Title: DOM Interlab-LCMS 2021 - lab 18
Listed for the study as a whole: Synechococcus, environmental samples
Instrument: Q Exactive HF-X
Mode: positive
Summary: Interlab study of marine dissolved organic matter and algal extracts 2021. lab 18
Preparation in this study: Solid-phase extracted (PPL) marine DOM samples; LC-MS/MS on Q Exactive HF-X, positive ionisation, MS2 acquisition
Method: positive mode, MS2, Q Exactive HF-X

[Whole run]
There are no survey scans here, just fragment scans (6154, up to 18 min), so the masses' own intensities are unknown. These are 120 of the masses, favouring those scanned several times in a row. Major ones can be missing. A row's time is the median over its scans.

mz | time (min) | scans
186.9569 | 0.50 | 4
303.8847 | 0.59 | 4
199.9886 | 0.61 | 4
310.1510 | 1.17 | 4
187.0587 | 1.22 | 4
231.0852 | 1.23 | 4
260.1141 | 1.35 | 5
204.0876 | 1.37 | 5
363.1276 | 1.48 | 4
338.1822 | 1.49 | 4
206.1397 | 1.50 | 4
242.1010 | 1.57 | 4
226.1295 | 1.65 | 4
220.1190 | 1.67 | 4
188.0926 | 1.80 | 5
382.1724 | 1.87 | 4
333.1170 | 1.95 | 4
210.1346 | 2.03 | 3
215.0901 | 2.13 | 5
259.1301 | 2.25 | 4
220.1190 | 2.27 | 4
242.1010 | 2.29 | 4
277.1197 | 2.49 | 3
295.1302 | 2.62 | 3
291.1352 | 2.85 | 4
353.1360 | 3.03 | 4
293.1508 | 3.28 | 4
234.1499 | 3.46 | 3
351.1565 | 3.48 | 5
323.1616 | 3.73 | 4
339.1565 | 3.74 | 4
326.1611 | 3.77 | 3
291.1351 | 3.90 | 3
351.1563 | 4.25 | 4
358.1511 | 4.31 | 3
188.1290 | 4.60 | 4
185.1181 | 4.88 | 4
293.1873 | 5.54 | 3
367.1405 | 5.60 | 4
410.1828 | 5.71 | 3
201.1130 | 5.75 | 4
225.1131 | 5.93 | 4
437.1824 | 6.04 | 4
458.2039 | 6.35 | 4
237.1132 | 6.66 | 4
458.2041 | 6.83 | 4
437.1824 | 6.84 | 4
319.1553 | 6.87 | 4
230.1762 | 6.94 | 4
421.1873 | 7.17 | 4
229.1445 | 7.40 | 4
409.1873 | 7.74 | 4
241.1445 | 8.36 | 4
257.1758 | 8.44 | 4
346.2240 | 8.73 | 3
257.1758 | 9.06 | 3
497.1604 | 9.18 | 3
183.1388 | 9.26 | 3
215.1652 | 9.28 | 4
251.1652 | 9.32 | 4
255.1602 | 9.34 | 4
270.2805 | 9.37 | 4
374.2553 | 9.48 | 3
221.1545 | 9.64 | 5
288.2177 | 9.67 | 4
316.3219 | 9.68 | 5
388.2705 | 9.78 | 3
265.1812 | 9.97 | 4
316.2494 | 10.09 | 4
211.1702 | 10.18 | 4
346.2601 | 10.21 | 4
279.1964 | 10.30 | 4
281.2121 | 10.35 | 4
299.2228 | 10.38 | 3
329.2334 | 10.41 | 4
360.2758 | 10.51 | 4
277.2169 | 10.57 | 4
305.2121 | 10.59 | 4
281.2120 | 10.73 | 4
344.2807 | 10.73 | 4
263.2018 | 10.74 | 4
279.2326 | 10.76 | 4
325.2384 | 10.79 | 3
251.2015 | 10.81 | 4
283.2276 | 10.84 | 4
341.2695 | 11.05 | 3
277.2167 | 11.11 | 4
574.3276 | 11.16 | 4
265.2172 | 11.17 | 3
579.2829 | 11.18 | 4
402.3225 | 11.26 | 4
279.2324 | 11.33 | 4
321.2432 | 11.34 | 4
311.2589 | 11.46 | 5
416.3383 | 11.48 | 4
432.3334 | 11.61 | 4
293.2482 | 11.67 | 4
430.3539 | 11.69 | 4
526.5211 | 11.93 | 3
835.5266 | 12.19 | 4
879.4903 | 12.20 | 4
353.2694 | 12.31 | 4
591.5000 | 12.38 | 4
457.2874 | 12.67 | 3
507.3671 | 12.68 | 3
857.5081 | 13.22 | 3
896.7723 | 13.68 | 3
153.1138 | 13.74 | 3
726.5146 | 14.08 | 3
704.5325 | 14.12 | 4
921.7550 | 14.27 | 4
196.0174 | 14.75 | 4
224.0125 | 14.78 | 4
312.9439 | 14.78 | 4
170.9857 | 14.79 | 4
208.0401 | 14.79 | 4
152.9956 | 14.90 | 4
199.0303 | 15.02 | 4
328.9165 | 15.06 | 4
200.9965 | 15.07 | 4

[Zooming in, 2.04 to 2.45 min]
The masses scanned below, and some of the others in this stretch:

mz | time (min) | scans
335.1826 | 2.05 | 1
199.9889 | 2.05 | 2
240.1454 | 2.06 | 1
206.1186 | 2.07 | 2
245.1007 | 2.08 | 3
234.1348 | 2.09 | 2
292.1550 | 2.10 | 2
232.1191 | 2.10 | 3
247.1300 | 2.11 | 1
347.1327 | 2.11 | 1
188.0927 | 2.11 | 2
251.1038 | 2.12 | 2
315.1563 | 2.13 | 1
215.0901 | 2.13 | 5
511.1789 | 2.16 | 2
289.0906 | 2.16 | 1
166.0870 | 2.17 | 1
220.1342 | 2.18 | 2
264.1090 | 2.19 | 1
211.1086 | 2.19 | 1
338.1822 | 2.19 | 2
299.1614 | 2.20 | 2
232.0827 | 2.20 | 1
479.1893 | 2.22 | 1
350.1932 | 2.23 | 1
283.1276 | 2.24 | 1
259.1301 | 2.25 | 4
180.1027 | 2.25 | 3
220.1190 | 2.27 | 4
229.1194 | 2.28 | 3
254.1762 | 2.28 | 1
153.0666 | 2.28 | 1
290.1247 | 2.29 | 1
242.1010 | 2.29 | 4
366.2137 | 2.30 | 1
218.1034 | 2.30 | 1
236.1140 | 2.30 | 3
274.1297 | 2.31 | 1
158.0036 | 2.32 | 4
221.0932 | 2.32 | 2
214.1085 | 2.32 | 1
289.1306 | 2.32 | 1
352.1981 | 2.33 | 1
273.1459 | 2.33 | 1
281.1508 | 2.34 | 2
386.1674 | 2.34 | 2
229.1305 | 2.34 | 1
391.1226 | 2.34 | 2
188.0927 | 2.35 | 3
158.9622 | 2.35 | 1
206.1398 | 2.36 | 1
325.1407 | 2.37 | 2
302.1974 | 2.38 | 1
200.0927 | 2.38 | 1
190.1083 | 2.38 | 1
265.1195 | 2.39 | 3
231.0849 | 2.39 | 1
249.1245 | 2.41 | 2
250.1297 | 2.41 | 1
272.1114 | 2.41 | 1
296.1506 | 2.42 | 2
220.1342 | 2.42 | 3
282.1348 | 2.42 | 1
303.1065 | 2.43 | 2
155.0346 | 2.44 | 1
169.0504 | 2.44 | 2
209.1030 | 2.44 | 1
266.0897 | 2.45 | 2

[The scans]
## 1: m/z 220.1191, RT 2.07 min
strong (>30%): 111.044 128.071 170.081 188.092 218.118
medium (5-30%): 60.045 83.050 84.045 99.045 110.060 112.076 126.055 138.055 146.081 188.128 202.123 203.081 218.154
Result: C9H18NO5+; most likely C9H17NO5 as [M+H]+. No structure assigned. Likely class: Organooxygen compounds.
Peak formulas, by exact mass:
- 60.045 = C2H6NO+
- 83.050 = C5H7O+
- 84.045 = C4H6NO+
- 99.045 = C5H7O2+
- 110.060 = C6H8NO+
- 111.044 = C6H7O2+
- 112.076 = C6H10NO+
- 126.055 = C6H8NO2+
- 128.071 = C6H10NO2+ loss of C3H8O3
- 138.055 = C7H8NO2+
- 146.081 = C6H12NO3+ loss of C3H6O2
- 170.081 = C8H12NO3+
- 188.092 = C8H14NO4+ loss of CH4O

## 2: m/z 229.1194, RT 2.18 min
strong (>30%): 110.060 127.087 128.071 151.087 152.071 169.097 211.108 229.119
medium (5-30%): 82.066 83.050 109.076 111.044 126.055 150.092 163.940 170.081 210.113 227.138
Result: The ion is C10H17N2O4+.
Peak formulas, by exact mass:
- 82.066 = C5H8N+
- 83.050 = C5H7O+
- 109.076 = C6H9N2+
- 110.060 = C6H8NO+
- 111.044 = C6H7O2+
- 126.055 = C6H8NO2+
- 127.087 = C6H11N2O+
- 128.071 = C6H10NO2+
- 150.092 = C9H12NO+ loss of CH5NO3
- 151.087 = C8H11N2O+ loss of C2H6O3
- 152.071 = C8H10NO2+ loss of C2H7NO2
- 169.097 = C8H13N2O2+ loss of C2H4O2
- 170.081 = C8H12NO3+ loss of C2H5NO
- 211.108 = C10H15N2O3+ loss of H2O
- 229.119 = C10H17N2O4+ precursor

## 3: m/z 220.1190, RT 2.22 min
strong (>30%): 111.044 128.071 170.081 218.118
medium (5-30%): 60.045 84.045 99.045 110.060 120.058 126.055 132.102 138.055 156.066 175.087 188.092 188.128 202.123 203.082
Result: C9H18NO5+; most likely C9H17NO5 as [M+H]+. No structure assigned. Likely class: Organooxygen compounds.
Peak formulas, by exact mass:
- 60.045 = C2H6NO+
- 84.045 = C4H6NO+
- 99.045 = C5H7O2+
- 110.060 = C6H8NO+
- 111.044 = C6H7O2+
- 120.058 = C8H8O+•
- 126.055 = C6H8NO2+
- 128.071 = C6H10NO2+ loss of C3H8O3
- 132.102 = C6H14NO2+ loss of C3H4O3
- 138.055 = C7H8NO2+
- 156.066 = C7H10NO3+
- 170.081 = C8H12NO3+
- 188.092 = C8H14NO4+ loss of CH4O

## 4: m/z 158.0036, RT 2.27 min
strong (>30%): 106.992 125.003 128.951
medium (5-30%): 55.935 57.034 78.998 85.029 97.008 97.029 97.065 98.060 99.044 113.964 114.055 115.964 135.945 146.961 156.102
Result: Reads as inorganic or metal-containing ion. A better scan would help confirm this.

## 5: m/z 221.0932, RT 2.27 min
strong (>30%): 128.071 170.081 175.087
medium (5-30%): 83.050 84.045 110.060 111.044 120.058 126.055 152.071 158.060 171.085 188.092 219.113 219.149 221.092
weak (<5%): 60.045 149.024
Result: C11H13N2O3+; most likely C11H12N2O3 as [M+H]+. No structure assigned.
Peak formulas, by exact mass:
- 60.045 = C2H6NO+
- 83.050 = C5H7O+
- 84.045 = C4H6NO+
- 110.060 = C6H8NO+
- 111.044 = C6H7O2+
- 120.058 = C8H8O+•
- 126.055 = C6H8NO2+ loss of C5H5NO
- 128.071 = C6H10NO2+ loss of C5H3NO
- 149.024 = C8H5O3+ loss of C3H8N2
- 152.071 = C8H10NO2+ loss of C3H3NO
- 158.060 = C10H8NO+ loss of CH5NO2
- 175.087 = C10H11N2O+ loss of CH2O2
- 221.092 = C11H13N2O3+ precursor

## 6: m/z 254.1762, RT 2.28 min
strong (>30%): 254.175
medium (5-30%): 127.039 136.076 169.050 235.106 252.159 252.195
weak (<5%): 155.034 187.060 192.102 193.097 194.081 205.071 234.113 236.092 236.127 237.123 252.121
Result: Best ion formula, uncertain: C14H24NO3+.

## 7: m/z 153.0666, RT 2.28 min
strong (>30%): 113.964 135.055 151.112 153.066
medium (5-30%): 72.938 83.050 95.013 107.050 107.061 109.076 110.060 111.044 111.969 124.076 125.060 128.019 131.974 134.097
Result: C7H9N2O2+; most likely C7H8N2O2 as [M+H]+. No structure assigned.

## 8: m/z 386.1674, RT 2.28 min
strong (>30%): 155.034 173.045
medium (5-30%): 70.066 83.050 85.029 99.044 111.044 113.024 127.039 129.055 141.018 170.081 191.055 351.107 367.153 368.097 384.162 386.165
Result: C14H28NO11+; most likely C14H24O11 as [M+NH4]+. No structure assigned. Likely class: Organooxygen compounds.
Peak formulas, by exact mass:
- 83.050 = C5H7O+
- 85.029 = C4H5O2+
- 99.044 = C5H7O2+
- 111.044 = C6H7O2+
- 113.024 = C5H5O3+
- 127.039 = C6H7O3+
- 129.055 = C6H9O3+
- 141.018 = C6H5O4+
- 155.034 = C7H7O4+
- 170.081 = C8H12NO3+
- 173.045 = C7H9O5+
- 191.055 = C7H11O6+
- 386.165 = C14H28NO11+ precursor

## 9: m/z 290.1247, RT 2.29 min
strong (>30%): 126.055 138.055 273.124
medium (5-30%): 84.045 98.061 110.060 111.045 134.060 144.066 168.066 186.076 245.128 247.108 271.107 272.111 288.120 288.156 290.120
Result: C12H20NO7+; most likely C12H19NO7 as [M+H]+. No structure assigned.
Ranked candidates for C12H19NO7 [M+H]+:
- CC(=O)N(C(=O)C1CC1)C1C(O)OC(CO)C(O)C1O (in silico) (0.11)
- C=C(C)C(=O)N(C(C)=O)C1C(O)OC(CO)C(O)C1O (in silico) (0.03)
- none of these (0.86)
Peak formulas, by exact mass:
- 84.045 = C4H6NO+
- 98.061 = C5H8NO+
- 110.060 = C6H8NO+
- 111.045 = C6H7O2+
- 126.055 = C6H8NO2+
- 134.060 = C8H8NO+
- 138.055 = C7H8NO2+
- 144.066 = C6H10NO3+
- 168.066 = C8H10NO3+
- 186.076 = C8H12NO4+
- 271.107 = C12H17NO6+•

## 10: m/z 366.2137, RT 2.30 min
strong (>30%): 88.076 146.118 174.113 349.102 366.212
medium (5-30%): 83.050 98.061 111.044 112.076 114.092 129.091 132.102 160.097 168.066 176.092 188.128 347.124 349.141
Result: Tentative formulas, best first: C16H32NO8+, score 0.42. Fragments with one fitting formula: 114.092 C6H12NO+, 112.076 C6H10NO+, 111.044 C6H7O2+, 98.061 C5H8NO+, 88.076 C4H10NO+, 83.050 C5H7O+.

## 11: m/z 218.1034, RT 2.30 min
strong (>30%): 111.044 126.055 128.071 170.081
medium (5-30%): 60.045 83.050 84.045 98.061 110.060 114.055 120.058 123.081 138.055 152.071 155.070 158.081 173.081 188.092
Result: The ion is C9H16NO5+.
Peak formulas, by exact mass:
- 60.045 = C2H6NO+
- 83.050 = C5H7O+
- 84.045 = C4H6NO+
- 98.061 = C5H8NO+
- 110.060 = C6H8NO+
- 111.044 = C6H7O2+
- 114.055 = C5H8NO2+
- 120.058 = C8H8O+•
- 123.081 = C8H11O+ loss of CH5NO4
- 126.055 = C6H8NO2+ loss of C3H8O3
- 128.071 = C6H10NO2+ loss of C3H6O3
- 138.055 = C7H8NO2+
- 152.071 = C8H10NO2+
- 155.070 = C8H11O3+ loss of CH5NO2
- 158.081 = C7H12NO3+ loss of C2H4O2
- 170.081 = C8H12NO3+ loss of CH4O2
- 173.081 = C8H13O4+ loss of CH3NO
- 188.092 = C8H14NO4+ loss of CH2O

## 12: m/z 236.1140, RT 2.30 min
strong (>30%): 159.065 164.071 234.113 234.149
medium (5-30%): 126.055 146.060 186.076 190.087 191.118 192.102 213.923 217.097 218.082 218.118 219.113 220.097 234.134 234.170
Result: The ion is C9H18NO6+. A better scan would help confirm this.

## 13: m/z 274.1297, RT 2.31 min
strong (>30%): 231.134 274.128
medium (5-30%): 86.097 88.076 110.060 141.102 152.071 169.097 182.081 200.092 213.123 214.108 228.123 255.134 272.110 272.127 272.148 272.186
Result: Neutral losses: CH2O2 to 228.123, C2H4O2 to 214.108. Fragments with one fitting formula: 110.060 C6H8NO+, 88.076 C4H10NO+, 86.097 C5H12N+. Often a marker: 86.097 (leucine or isoleucine immonium); isomers are possible.

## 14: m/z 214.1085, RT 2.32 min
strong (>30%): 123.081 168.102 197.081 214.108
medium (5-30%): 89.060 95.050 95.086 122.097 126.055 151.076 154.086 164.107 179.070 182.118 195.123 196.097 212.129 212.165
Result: The ion is C10H16NO4+.
Peak formulas, by exact mass:
- 89.060 = C4H9O2+
- 95.050 = C6H7O+
- 95.086 = C7H11+
- 122.097 = C8H12N+ loss of C2H4O4
- 123.081 = C8H11O+ loss of C2H5NO3
- 126.055 = C6H8NO2+ loss of C4H8O2
- 151.076 = C9H11O2+ loss of CH5NO2
- 154.086 = C8H12NO2+ loss of C2H4O2
- 168.102 = C9H14NO2+ loss of CH2O2
- 179.070 = C10H11O3+ loss of H2O + NH3
- 196.097 = C10H14NO3+ loss of H2O
- 197.081 = C10H13O4+ loss of NH3
- 214.108 = C10H16NO4+ precursor

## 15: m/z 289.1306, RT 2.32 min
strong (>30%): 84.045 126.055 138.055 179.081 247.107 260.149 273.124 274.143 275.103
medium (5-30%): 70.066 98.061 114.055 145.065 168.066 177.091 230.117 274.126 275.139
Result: Fragments with one fitting formula: 114.055 C5H8NO2+, 98.061 C5H8NO+, 84.045 C4H6NO+, 70.066 C4H8N+. Often a marker: 84.045 (glutamate or glutamine fragment), 70.066 (proline immonium); isomers are possible.

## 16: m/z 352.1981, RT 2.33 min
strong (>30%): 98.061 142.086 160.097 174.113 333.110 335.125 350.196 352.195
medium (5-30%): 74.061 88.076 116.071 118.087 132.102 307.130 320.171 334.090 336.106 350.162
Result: Neutral losses: CH4O to 320.171. Fragments with one fitting formula: 118.087 C5H12NO2+, 116.071 C5H10NO2+, 98.061 C5H8NO+, 88.076 C4H10NO+, 74.061 C3H8NO+.

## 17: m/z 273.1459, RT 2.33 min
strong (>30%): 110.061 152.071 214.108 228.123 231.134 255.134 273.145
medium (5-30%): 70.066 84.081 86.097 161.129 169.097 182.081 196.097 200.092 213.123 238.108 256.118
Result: The ion is C12H21N2O5+.
Peak formulas, by exact mass:
- 70.066 = C4H8N+
- 84.081 = C5H10N+
- 86.097 = C5H12N+
- 110.061 = C6H8NO+
- 152.071 = C8H10NO2+
- 161.129 = C7H17N2O2+
- 169.097 = C8H13N2O2+
- 182.081 = C9H12NO3+ loss of C3H9NO2
- 196.097 = C10H14NO3+ loss of C2H7NO2
- 200.092 = C9H14NO4+ loss of C3H7NO
- 213.123 = C10H17N2O3+ loss of C2H4O2
- 214.108 = C10H16NO4+ loss of C2H5NO
- 228.123 = C11H18NO4+ loss of CH3NO
- 231.134 = C10H19N2O4+ loss of C2H2O
- 238.108 = C12H16NO4+ loss of H2O + NH3
- 255.134 = C12H19N2O4+ loss of H2O
- 256.118 = C12H18NO5+ loss of NH3
- 273.145 = C12H21N2O5+ precursor

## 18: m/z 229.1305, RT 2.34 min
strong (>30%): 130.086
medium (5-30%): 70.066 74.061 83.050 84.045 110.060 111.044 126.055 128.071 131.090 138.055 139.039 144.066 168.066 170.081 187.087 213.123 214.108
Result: Best ion formula, uncertain: C9H17N4O3+. The call may need more than this one scan.
Peak formulas, by exact mass:
- 70.066 = C4H8N+
- 74.061 = C3H8NO+
- 83.050 = C5H7O+
- 84.045 = C4H6NO+
- 110.060 = C6H8NO+
- 111.044 = C6H7O2+
- 126.055 = C6H8NO2+
- 128.071 = C6H10NO2+
- 130.086 = C6H12NO2+ loss of C3H5N3O
- 138.055 = C7H8NO2+ loss of C2H9N3O
- 139.039 = C7H7O3+ loss of C2H10N4
- 144.066 = C6H10NO3+ loss of C3H7N3
- 168.066 = C8H10NO3+ loss of CH7N3
- 170.081 = C8H12NO3+ loss of CH5N3

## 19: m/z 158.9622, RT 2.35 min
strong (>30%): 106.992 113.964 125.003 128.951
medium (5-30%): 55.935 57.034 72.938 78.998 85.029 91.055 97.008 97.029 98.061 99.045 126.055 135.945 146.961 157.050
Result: Neutral losses: CH2O to 128.951.

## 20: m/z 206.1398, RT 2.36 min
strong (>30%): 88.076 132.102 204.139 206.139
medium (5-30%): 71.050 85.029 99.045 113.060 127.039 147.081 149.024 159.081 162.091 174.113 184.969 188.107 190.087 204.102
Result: Best ion formula, uncertain: C9H20NO4+.
Peak formulas, by exact mass:
- 71.050 = C4H7O+
- 85.029 = C4H5O2+
- 88.076 = C4H10NO+
- 99.045 = C5H7O2+
- 113.060 = C6H9O2+
- 132.102 = C6H14NO2+ loss of C3H6O2
- 174.113 = C8H16NO3+ loss of CH4O
- 206.139 = C9H20NO4+ precursor

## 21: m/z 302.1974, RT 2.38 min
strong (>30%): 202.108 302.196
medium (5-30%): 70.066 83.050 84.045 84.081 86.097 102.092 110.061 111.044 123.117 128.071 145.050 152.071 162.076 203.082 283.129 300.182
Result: C15H28NO5+; most likely C15H27NO5 as [M+H]+. No structure assigned.
Ranked candidates for C15H27NO5 [M+H]+:
- CC1(C)CC(O)CC(C)(C)N1CCOC(=O)CCC(=O)O (0.13)
- CC1(C)CC(O)CC(C)(C)N1CCOC(=O)CCOC=O (0.09)
- none of these (0.78)
Peak formulas, by exact mass:
- 70.066 = C4H8N+
- 83.050 = C5H7O+
- 84.045 = C4H6NO+
- 84.081 = C5H10N+
- 86.097 = C5H12N+
- 102.092 = C5H12NO+
- 110.061 = C6H8NO+
- 111.044 = C6H7O2+
- 123.117 = C9H15+
- 128.071 = C6H10NO2+
- 145.050 = C6H9O4+
- 152.071 = C8H10NO2+
- 162.076 = C6H12NO4+
- 202.108 = C9H16NO4+
- 302.196 = C15H28NO5+ precursor

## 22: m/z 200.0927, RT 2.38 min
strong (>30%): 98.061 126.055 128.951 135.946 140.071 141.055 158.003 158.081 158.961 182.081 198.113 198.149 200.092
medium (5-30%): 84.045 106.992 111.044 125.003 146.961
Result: The ion is C9H14NO4+.
Peak formulas, by exact mass:
- 84.045 = C4H6NO+
- 98.061 = C5H8NO+
- 111.044 = C6H7O2+ loss of C3H7NO2
- 126.055 = C6H8NO2+ loss of C3H6O2
- 140.071 = C7H10NO2+ loss of C2H4O2
- 141.055 = C7H9O3+ loss of C2H5NO
- 158.081 = C7H12NO3+ loss of C2H2O
- 182.081 = C9H12NO3+ loss of H2O
- 200.092 = C9H14NO4+ precursor

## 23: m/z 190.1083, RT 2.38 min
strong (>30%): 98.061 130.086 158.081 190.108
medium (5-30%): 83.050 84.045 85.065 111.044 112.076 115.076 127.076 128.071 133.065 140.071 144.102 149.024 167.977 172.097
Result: The ion is C8H16NO4+.
Peak formulas, by exact mass:
- 83.050 = C5H7O+
- 84.045 = C4H6NO+
- 85.065 = C5H9O+
- 98.061 = C5H8NO+ loss of C3H8O3
- 111.044 = C6H7O2+
- 112.076 = C6H10NO+ loss of C2H6O3
- 115.076 = C6H11O2+ loss of C2H5NO2
- 127.076 = C7H11O2+ loss of CH5NO2
- 128.071 = C6H10NO2+ loss of C2H6O2
- 130.086 = C6H12NO2+ loss of C2H4O2
- 140.071 = C7H10NO2+
- 144.102 = C7H14NO2+ loss of CH2O2
- 158.081 = C7H12NO3+ loss of CH4O
- 172.097 = C8H14NO3+ loss of H2O
- 190.108 = C8H16NO4+ precursor

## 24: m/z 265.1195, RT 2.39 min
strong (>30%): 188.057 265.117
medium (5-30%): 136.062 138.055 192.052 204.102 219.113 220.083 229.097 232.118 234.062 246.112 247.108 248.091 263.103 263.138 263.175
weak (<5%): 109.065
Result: Best ion formula, uncertain: C13H17N2O4+. A better scan would help confirm this.

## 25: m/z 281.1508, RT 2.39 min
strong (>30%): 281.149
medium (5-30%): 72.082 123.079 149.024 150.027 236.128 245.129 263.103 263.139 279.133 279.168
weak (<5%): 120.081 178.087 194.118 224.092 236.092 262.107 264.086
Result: The ion is C14H21N2O4+.
Peak formulas, by exact mass:
- 72.082 = C4H10N+
- 120.081 = C8H10N+
- 149.024 = C8H5O3+
- 178.087 = C10H12NO2+
- 194.118 = C11H16NO2+ loss of C3H5NO2
- 224.092 = C11H14NO4+ loss of C3H7N
- 236.092 = C12H14NO4+ loss of C2H7N
- 236.128 = C13H18NO3+ loss of CH3NO
- 245.129 = C14H17N2O2+ loss of 2 H2O
- 263.139 = C14H19N2O3+ loss of H2O
- 281.149 = C14H21N2O4+ precursor

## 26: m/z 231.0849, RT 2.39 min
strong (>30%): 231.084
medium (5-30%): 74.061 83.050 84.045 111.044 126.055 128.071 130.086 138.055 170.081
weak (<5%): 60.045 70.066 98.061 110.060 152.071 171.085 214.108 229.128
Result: Fragments with one fitting formula: 111.044 C6H7O2+, 110.060 C6H8NO+, 98.061 C5H8NO+, 84.045 C4H6NO+, 83.050 C5H7O+, 74.061 C3H8NO+, 70.066 C4H8N+, 60.045 C2H6NO+. Often a marker: 84.045 (glutamate or glutamine fragment), 70.066 (proline immonium); isomers are possible.

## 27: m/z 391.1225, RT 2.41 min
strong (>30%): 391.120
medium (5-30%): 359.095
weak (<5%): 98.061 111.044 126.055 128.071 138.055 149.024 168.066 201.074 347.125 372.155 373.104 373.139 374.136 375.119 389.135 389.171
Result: Elutes with scan 8, and together they fit one molecule, C14H24O11, as [M+NH4]+ there and [M+Na]+ here. Without that clue: Neutral losses: CH4O to 359.095. Fragments with one fitting formula: 111.044 C6H7O2+, 98.061 C5H8NO+.

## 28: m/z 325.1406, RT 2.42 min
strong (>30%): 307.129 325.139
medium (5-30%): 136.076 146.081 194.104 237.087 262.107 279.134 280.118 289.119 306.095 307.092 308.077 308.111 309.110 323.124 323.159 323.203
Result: The ion is C15H21N2O6+.
Peak formulas, by exact mass:
- 136.076 = C8H10NO+
- 146.081 = C6H12NO3+
- 194.104 = C7H16NO5+
- 237.087 = C11H13N2O4+ loss of C4H8O2
- 262.107 = C14H16NO4+ loss of CH5NO2
- 279.134 = C14H19N2O4+ loss of CH2O2
- 280.118 = C14H18NO5+ loss of CH3NO
- 289.119 = C15H17N2O4+ loss of 2 H2O
- 307.129 = C15H19N2O5+ loss of H2O
- 309.110 = C14H17N2O6+ loss of CH4
- 325.139 = C15H21N2O6+ precursor

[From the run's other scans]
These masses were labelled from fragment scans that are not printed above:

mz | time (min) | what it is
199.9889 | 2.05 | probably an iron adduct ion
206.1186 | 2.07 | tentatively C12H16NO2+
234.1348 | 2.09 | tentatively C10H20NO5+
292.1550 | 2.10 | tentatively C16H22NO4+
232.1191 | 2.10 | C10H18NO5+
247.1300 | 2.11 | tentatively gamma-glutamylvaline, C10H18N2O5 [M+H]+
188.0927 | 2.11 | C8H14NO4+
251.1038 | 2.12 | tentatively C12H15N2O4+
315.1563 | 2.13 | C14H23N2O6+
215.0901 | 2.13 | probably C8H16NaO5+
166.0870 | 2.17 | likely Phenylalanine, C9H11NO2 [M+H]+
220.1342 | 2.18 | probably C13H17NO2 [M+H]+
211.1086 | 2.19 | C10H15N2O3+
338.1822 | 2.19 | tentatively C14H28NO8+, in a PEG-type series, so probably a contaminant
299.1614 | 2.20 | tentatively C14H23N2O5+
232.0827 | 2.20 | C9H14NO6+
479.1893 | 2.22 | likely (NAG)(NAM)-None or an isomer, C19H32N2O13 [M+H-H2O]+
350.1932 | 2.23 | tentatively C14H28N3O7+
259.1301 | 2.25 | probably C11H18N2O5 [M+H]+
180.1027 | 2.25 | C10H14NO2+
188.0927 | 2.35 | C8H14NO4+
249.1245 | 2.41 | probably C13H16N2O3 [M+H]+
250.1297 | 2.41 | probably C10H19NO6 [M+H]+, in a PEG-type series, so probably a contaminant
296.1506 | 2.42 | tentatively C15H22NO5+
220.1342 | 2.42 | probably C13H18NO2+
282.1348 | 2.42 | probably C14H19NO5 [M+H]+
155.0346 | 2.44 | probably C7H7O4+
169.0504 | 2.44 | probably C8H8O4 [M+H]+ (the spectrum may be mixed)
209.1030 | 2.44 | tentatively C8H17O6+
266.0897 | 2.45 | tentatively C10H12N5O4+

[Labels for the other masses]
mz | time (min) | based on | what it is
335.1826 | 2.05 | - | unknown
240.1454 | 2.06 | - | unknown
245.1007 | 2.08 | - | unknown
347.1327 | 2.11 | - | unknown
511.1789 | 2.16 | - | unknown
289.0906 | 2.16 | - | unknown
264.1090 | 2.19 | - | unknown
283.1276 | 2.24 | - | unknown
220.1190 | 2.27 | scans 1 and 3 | probably C9H17NO5 [M+H]+
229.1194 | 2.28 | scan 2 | C10H17N2O4+
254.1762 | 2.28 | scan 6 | tentatively C14H24NO3+
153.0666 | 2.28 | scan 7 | probably C7H8N2O2 [M+H]+
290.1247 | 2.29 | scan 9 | probably C12H19NO7 [M+H]+
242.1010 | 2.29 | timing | probably [M+Na]+ of the molecule that gives 220.1190 (C9H17NO5)
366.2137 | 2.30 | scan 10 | unknown
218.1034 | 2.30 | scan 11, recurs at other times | C9H16NO5+ (perhaps background, or a peak's tail)
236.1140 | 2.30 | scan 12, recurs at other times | probably C9H18NO6+ (perhaps background, or a peak's tail)
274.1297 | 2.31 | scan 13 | unknown
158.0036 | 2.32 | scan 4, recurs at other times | probably an inorganic or metal-containing ion (perhaps background, or a peak's tail)
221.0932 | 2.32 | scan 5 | probably C11H12N2O3 [M+H]+
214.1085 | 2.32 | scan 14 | C10H16NO4+
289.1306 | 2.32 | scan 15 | unknown
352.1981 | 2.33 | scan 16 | unknown
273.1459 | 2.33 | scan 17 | C12H21N2O5+
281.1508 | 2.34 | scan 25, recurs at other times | C14H21N2O4+ (perhaps background, or a peak's tail)
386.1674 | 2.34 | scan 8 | probably C14H24O11 [M+NH4]+
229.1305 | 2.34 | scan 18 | tentatively C9H17N4O3+
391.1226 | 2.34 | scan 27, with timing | probably [M+Na]+ of the molecule that gives 386.1674 (C14H24O11)
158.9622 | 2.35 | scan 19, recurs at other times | unknown (perhaps background, or a peak's tail)
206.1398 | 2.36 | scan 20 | tentatively C9H20NO4+
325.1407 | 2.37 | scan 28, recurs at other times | C15H21N2O6+ (perhaps background, or a peak's tail)
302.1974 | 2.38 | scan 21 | probably C15H27NO5 [M+H]+
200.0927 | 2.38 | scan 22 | C9H14NO4+
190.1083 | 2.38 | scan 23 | C8H16NO4+
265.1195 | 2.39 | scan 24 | tentatively C13H17N2O4+
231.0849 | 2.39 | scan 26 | unknown
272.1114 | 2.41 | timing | probably [M+Na]+ of the molecule that gives 250.1297 (C10H19NO6), in a PEG-type series, so probably a contaminant
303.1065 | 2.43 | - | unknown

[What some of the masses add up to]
- At 2.27 min, 2 masses probably come from one molecule, C9H17NO5: 220.1190 [M+H]+ and 242.1010 [M+Na]+.
- At 2.34 min, 2 masses probably come from one molecule, C14H24O11: 386.1674 [M+NH4]+ and 391.1226 [M+Na]+.
- At 2.41 min, 2 masses probably come from one molecule, C10H19NO6, in a PEG-type series, so probably a contaminant: 250.1297 [M+H]+ and 272.1114 [M+Na]+.